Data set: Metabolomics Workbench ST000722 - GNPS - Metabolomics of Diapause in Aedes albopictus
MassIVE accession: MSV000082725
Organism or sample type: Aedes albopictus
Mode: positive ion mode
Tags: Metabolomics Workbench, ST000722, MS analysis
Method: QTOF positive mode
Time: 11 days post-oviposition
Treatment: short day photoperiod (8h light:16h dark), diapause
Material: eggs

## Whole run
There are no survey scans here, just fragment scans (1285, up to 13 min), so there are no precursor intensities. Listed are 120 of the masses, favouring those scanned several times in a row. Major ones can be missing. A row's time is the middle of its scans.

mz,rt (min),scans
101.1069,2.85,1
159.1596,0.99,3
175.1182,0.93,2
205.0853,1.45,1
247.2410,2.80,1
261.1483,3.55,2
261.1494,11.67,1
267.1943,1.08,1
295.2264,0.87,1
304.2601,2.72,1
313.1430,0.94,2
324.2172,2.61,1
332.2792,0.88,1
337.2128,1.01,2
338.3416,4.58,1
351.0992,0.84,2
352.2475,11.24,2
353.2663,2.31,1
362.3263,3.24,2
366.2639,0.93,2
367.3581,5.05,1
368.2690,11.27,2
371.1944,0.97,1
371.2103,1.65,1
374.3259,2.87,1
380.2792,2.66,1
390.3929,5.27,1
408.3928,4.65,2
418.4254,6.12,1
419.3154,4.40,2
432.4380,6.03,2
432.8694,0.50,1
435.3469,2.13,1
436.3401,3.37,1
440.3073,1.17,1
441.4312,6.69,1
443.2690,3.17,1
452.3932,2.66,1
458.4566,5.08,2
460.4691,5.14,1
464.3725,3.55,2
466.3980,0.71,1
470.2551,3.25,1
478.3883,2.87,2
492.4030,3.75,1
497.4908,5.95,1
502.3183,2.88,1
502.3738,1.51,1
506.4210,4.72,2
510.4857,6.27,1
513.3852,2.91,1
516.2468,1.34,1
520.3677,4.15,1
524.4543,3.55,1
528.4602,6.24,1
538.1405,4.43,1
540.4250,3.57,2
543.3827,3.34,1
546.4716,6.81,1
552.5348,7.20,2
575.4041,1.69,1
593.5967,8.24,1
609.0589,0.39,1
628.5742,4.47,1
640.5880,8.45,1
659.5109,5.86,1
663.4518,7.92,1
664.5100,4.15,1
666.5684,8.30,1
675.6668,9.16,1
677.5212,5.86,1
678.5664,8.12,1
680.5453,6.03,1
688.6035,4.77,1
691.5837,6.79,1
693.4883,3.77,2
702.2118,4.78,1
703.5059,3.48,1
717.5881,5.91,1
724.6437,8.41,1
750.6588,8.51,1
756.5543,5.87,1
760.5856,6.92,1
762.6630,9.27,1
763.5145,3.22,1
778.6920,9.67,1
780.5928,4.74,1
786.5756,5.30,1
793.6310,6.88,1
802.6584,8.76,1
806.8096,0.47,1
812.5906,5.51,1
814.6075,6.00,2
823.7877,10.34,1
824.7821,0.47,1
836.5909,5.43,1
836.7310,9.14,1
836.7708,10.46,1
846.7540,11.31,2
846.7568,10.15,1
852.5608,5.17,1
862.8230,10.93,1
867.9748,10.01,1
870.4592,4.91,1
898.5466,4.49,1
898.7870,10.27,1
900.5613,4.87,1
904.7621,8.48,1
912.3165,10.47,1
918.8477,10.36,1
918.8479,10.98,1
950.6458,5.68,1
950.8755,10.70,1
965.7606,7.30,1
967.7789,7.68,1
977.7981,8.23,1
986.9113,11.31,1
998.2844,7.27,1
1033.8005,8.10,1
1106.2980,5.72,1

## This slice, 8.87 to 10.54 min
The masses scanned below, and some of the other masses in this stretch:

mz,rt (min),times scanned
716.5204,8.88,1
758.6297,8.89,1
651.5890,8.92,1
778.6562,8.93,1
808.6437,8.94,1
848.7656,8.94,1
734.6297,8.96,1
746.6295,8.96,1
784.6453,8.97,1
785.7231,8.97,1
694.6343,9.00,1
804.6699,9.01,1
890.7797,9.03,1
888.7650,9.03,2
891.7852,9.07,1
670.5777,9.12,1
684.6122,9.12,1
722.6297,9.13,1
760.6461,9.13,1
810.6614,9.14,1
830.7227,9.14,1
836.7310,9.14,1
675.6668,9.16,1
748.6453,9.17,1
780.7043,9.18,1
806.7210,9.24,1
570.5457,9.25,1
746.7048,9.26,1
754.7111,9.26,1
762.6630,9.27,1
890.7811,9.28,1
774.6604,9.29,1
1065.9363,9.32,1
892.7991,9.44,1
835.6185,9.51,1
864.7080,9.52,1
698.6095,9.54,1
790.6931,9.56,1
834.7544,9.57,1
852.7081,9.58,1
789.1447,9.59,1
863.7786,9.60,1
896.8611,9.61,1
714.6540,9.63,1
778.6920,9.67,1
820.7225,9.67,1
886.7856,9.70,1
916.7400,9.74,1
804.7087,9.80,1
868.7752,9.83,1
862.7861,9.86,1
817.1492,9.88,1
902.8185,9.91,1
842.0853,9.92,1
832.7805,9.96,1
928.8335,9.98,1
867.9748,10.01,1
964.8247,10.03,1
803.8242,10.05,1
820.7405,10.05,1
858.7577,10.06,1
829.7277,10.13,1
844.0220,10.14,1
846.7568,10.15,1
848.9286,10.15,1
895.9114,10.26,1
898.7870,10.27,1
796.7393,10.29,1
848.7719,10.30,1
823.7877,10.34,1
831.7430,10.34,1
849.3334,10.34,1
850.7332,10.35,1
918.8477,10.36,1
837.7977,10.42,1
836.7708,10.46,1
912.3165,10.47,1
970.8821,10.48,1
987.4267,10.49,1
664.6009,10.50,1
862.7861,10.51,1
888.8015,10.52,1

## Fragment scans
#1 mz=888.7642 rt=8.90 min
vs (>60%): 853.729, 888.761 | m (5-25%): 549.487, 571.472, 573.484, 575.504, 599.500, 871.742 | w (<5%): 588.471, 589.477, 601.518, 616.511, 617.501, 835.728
Peaks explained: 871.742 C55H99O7+, 853.729 C55H97O6+, 599.500 C39H67O4+, 575.504 C37H67O4+, 573.484 C37H65O4+, 549.487 C35H65O4+. Likely formula C55H98O7 ([M+NH4]+, ion C55H102NO7+). Confidence 0.96. Class: Glycerolipids.

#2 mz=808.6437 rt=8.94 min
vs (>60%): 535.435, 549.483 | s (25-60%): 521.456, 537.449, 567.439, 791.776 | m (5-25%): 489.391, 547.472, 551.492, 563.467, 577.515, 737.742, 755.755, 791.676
Peaks explained: 567.439 C37H59O4+, 537.449 C33H61O5+, 535.435 C33H59O5+, 521.456 C33H61O4+. Level 3: TG 48:8 | C51H82O6 | [M+NH4]+.

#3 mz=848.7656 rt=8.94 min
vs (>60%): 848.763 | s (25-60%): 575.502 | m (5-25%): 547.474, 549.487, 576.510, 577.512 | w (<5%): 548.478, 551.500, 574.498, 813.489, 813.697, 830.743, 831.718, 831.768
triacylglycerol; TG 50:2; C53H98O6; [M+NH4]+.

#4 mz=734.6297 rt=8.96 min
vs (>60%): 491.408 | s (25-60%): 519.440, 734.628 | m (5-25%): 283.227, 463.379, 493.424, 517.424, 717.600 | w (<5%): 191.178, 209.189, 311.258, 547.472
Assigned product ions: 519.440 C33H59O4+, 493.424 C31H57O4+, 491.408 C31H55O4+, 463.379 C29H51O4+. triacylglycerol; TG 42:3; C45H80O6; [M+NH4]+. Sum composition; the individual chains are not resolved.

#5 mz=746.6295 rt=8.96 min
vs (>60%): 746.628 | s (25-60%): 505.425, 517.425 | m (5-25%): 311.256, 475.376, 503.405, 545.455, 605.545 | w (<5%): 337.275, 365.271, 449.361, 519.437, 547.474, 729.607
Fragments: 545.455 C35H61O4+, 517.425 C33H57O4+, 505.425 C32H57O4+. [M+NH4]+ of TG 43:4, C46H80O6 (rule-based lipid annotation). Sum composition; the individual chains are not resolved.

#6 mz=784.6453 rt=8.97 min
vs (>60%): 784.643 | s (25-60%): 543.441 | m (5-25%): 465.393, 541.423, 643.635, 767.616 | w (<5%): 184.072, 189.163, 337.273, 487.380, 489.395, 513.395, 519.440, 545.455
Assigned product ions: 767.616 C49H83O6+, 643.635 C44H83O2+, 543.441 C35H59O4+, 541.423 C35H57O4+, 519.440 C33H59O4+, 465.393 C29H53O4+. [M+NH4]+ of TG 46:6, C49H82O6 (rule-based lipid annotation).

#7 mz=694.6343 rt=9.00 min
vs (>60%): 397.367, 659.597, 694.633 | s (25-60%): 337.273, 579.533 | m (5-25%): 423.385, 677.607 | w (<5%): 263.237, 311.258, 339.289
Peaks explained: 659.597 C43H79O4+, 579.533 C37H71O4+, 397.367 C25H49O3+. Fragments are those of a diacylglycerol. Mass fits DG 18:2_22:0, C43H80O5, as [M+NH4]+.

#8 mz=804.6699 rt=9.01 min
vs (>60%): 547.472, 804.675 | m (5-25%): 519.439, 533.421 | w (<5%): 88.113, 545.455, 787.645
Fragments: 787.645 C49H87O7+, 547.472 C35H63O4+, 533.421 C33H57O5+, 519.439 C33H59O4+. Tentative composition C49H90NO7+.

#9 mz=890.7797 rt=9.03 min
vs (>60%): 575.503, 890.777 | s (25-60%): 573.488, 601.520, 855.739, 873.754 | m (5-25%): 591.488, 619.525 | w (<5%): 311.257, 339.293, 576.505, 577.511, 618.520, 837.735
Ion formula C55H104NO7+; adduct and structure open. Confidence 0.98. Class: Glycerolipids.

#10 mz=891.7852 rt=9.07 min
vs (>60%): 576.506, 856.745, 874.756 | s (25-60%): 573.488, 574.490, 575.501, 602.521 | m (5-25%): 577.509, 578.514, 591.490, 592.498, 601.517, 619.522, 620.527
Precursor loses NH3 to 874.756, H2O + NH3 to 856.745. Tentative composition C55H104NO7+.

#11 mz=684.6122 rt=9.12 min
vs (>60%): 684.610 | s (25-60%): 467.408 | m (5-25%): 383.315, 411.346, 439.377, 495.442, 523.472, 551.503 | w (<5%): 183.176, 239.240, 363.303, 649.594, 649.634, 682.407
Assigned ions: 523.472 C33H63O4+, 467.408 C29H55O4+, 439.377 C27H51O4+, 411.346 C25H47O4+. [M+NH4]+ of TG 38:0, C41H78O6 (rule-based lipid annotation). Only the total of carbons and double bonds is known.

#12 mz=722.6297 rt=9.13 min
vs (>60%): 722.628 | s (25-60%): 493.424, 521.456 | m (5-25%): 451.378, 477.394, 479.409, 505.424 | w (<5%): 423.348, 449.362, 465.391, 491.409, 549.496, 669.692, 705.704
Fragments: 521.456 C33H61O4+, 505.424 C32H57O4+, 493.424 C31H57O4+, 479.409 C30H55O4+, 477.394 C30H53O4+, 451.378 C28H51O4+. Lipid: TG 41:2 (C44H80O6, [M+NH4]+). Sum composition; the individual chains are not resolved.

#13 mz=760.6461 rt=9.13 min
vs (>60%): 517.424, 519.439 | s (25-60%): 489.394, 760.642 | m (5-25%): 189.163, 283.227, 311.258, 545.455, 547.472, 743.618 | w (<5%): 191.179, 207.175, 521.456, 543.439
Fragments: 519.439 C33H59O4+, 517.424 C33H57O4+. triacylglycerol; TG 44:4; C47H82O6; [M+NH4]+.

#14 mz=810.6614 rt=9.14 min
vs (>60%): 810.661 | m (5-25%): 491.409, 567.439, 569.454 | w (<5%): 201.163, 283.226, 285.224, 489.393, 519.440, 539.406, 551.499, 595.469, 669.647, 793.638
Assigned ions: 567.439 C37H59O4+, 491.409 C31H55O4+. Level 3: TG 48:7 | C51H84O6 | [M+NH4]+.

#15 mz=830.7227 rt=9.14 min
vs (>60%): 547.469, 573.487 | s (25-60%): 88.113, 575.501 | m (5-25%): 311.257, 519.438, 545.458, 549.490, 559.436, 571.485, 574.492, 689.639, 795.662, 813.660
Assigned ions: 575.501 C37H67O4+, 573.487 C37H65O4+, 559.436 C35H59O5+, 547.469 C35H63O4+, 545.458 C35H61O4+, 519.438 C33H59O4+. Ion formula C52H96NO6+; adduct and structure open. Confidence 0.95.

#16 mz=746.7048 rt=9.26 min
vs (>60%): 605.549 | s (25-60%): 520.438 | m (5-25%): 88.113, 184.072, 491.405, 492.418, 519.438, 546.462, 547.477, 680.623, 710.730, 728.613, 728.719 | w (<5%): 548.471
Tentative formulas, best first: C48H92NO4+, score 0.21. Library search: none.

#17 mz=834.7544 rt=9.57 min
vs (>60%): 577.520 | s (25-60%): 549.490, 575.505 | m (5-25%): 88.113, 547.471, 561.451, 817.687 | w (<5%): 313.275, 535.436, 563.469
Assigned product ions: 577.520 C37H69O4+, 575.505 C37H67O4+, 549.490 C35H65O4+, 547.471 C35H63O4+. Ion formula C52H100NO6+; adduct and structure open. Confidence 0.99. Class: Glycerolipids.

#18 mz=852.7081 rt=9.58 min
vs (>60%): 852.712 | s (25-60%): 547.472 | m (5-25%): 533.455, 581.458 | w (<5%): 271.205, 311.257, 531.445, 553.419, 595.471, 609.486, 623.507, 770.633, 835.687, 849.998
Fragments: 595.471 C39H63O4+, 581.458 C38H61O4+, 547.472 C35H63O4+, 533.455 C34H61O4+, 311.257 C19H35O3+, 271.205 C19H27O+. Level 3: TG 51:7 | C54H90O6 | [M+NH4]+. Sum composition; the individual chains are not resolved.

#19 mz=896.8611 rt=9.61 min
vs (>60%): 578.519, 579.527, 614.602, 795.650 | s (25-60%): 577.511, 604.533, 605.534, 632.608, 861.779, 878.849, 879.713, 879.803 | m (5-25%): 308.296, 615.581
Precursor loses H2O to 878.849. Formula: undetermined. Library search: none.

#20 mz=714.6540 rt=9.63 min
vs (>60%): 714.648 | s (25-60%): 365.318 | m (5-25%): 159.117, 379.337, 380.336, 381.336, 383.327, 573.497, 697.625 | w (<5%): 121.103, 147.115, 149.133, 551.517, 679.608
Precursor loses NH3 to 697.625. Tentative composition C43H86NO6+. What was isolated is the M+2 isotope of that ion. Confidence 0.63.

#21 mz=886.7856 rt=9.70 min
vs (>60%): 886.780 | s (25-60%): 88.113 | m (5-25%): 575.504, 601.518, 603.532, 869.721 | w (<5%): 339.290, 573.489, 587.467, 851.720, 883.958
Assigned product ions: 603.532 C39H71O4+, 601.518 C39H69O4+, 575.504 C37H67O4+. Ion formula C56H104NO6+; adduct and structure open.

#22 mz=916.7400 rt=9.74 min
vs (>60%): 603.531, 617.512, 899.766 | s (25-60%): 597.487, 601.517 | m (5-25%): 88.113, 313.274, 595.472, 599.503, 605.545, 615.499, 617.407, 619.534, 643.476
Fragments: 617.512 C39H69O5+, 603.531 C39H71O4+, 597.487 C39H65O4+. [M+NH4]+ of TG 56:10, C59H94O6 (rule-based lipid annotation).

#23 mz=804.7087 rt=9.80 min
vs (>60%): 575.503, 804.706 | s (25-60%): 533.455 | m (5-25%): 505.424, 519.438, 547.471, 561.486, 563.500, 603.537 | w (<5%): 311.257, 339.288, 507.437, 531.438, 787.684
Fragments: 575.503 C37H67O4+, 533.455 C34H61O4+. Lipid: TG 47:3 (C50H90O6, [M+NH4]+).

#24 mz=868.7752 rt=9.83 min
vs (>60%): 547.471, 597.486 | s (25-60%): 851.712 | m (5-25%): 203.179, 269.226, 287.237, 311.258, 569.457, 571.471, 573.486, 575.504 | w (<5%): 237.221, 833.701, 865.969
Fragment formulas: 597.486 C39H65O4+, 547.471 C35H63O4+, 311.258 C19H35O3+, 287.237 C20H31O+. Tentative composition C56H102NO5+.

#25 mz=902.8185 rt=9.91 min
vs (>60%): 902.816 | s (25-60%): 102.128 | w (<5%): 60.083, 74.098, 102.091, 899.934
Ion formula C57H108NO6+; adduct and structure open. Confidence 0.98.

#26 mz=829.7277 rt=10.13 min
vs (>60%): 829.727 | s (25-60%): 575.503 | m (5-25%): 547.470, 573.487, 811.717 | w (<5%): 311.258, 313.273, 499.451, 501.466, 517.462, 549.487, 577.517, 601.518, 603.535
Assigned product ions: 811.717 C53H95O5+, 575.503 C37H67O4+, 573.487 C37H65O4+, 549.487 C35H65O4+, 547.470 C35H63O4+, 499.451 C34H59O2+. Likely formula C53H96O6 ([M+H]+, ion C53H97O6+). Confidence 0.98. Class: Glycerolipids.

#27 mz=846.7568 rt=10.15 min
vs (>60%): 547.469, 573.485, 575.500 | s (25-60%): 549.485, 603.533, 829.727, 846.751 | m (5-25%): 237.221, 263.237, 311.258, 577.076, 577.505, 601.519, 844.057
Appears at about the same time as scan 26, and together they fit one molecule, C53H96O6, as [M+H]+ there and [M+NH4]+ here. Assigned ions: 575.500 C37H67O4+, 547.469 C35H63O4+. Level 3: TG 50:3 | C53H96O6 | [M+NH4]+.

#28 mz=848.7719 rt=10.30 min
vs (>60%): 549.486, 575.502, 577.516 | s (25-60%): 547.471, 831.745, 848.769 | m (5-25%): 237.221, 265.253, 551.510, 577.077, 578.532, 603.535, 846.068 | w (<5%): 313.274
Assigned ions: 577.516 C37H69O4+, 575.502 C37H67O4+. [M+NH4]+ of TG 50:2, C53H98O6 (rule-based lipid annotation). Only the total of carbons and double bonds is known.

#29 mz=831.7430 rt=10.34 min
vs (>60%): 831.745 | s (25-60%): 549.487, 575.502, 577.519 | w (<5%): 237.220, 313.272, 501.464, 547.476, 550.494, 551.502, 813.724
Appears at about the same time as scan 28, and the two masses fit one molecule, C53H98O6, as [M+NH4]+ there and [M+H]+ here. That would make the ion C53H99O6+.

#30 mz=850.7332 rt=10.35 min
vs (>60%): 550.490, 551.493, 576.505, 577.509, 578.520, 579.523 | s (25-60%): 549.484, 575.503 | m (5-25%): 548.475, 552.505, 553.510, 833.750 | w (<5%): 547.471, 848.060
Fragments: 575.503 C37H67O4+, 549.484 C35H65O4+, 547.471 C35H63O4+. Tentative composition C55H96NO5+. Confidence 0.59.

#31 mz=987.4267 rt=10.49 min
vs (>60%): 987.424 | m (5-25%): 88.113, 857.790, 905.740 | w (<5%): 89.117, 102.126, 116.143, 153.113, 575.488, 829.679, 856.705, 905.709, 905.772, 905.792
Fragments with one fitting formula: 153.113 C7H13N4+, 116.143 C7H18N+. Formula: undetermined. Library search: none.

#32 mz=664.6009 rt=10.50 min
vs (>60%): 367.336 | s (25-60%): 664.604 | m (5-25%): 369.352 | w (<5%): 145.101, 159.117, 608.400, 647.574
Assigned product ions: 369.352 C27H45+, 367.336 C27H43+. Likely formula C45H74O2 ([M+NH4]+, ion C45H78NO2+). Confidence 0.96. Class: Steroids and steroid derivatives.

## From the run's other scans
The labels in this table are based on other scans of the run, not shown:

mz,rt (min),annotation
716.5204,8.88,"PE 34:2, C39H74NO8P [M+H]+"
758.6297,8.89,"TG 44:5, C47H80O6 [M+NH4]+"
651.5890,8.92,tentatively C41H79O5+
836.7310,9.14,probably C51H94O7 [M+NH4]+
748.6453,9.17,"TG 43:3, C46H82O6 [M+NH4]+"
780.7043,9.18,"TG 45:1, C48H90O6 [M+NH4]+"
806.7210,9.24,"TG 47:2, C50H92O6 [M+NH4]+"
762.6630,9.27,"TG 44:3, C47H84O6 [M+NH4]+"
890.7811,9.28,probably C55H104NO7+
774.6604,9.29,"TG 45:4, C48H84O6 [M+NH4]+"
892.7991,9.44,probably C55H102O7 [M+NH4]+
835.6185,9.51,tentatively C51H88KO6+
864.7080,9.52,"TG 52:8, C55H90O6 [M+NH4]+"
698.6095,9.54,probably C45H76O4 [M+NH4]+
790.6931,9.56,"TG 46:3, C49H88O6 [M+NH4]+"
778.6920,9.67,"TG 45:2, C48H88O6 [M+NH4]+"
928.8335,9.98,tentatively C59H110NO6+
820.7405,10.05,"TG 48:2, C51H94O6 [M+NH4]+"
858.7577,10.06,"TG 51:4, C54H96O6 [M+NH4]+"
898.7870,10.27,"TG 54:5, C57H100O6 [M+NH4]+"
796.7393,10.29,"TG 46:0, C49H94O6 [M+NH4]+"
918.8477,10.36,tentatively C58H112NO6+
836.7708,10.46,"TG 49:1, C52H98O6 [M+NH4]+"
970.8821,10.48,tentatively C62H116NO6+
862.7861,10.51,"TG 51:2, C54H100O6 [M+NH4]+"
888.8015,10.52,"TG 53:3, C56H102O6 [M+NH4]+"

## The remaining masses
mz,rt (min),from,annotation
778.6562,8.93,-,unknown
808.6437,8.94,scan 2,"TG 48:8, C51H82O6 [M+NH4]+"
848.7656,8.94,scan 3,"TG 50:2, C53H98O6 [M+NH4]+"
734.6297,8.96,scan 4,"TG 42:3, C45H80O6 [M+NH4]+"
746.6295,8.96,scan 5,"TG 43:4, C46H80O6 [M+NH4]+"
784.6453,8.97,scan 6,"TG 46:6, C49H82O6 [M+NH4]+"
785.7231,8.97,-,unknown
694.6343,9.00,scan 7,"DG 18:2_22:0, C43H80O5 [M+NH4]+"
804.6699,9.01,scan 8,tentatively C49H90NO7+
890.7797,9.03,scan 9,C55H104NO7+
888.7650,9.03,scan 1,probably C55H98O7 [M+NH4]+
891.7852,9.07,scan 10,perhaps an isotope peak of C55H104NO7+
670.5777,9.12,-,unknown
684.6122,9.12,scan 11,"TG 38:0, C41H78O6 [M+NH4]+"
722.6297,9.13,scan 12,"TG 41:2, C44H80O6 [M+NH4]+"
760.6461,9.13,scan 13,"TG 44:4, C47H82O6 [M+NH4]+"
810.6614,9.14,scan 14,"TG 48:7, C51H84O6 [M+NH4]+"
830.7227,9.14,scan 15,C52H96NO6+
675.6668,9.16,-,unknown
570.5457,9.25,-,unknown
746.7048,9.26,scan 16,unknown
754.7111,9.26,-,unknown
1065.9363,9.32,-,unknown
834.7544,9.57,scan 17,C52H100NO6+
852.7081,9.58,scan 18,"TG 51:7, C54H90O6 [M+NH4]+"
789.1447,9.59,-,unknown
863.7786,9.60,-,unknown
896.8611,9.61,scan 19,unknown
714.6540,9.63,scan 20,perhaps an isotope peak of C43H86NO6+
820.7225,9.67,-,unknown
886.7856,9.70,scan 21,probably C56H104NO6+
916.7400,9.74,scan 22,"TG 56:10, C59H94O6 [M+NH4]+"
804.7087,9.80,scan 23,"TG 47:3, C50H90O6 [M+NH4]+"
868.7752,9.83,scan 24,tentatively C56H102NO5+
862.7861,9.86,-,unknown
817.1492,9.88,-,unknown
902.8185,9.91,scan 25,C57H108NO6+
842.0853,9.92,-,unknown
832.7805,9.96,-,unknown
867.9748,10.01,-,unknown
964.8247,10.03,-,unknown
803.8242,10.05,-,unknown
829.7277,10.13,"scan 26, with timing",probably [M+H]+ of the molecule that gives 846.7568 (TG 50:3)
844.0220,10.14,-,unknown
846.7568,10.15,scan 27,"TG 50:3, C53H96O6 [M+NH4]+"
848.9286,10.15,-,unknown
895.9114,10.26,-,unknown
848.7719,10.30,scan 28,"TG 50:2, C53H98O6 [M+NH4]+"
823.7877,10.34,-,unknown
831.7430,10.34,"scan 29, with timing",probably [M+H]+ of the molecule that gives 848.7719 (TG 50:2)
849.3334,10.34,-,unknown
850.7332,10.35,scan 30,tentatively C55H96NO5+
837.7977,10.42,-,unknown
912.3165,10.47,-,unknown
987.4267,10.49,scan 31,unknown
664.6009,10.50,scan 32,probably C45H74O2 [M+NH4]+

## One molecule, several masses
- At 10.15 min, 2 masses probably come from one molecule, TG 50:3 (C53H96O6): 846.7568 [M+NH4]+ and 829.7277 [M+H]+.
- At 10.30 min, 2 masses probably come from one molecule, TG 50:2 (C53H98O6): 848.7719 [M+NH4]+ and 831.7430 [M+H]+.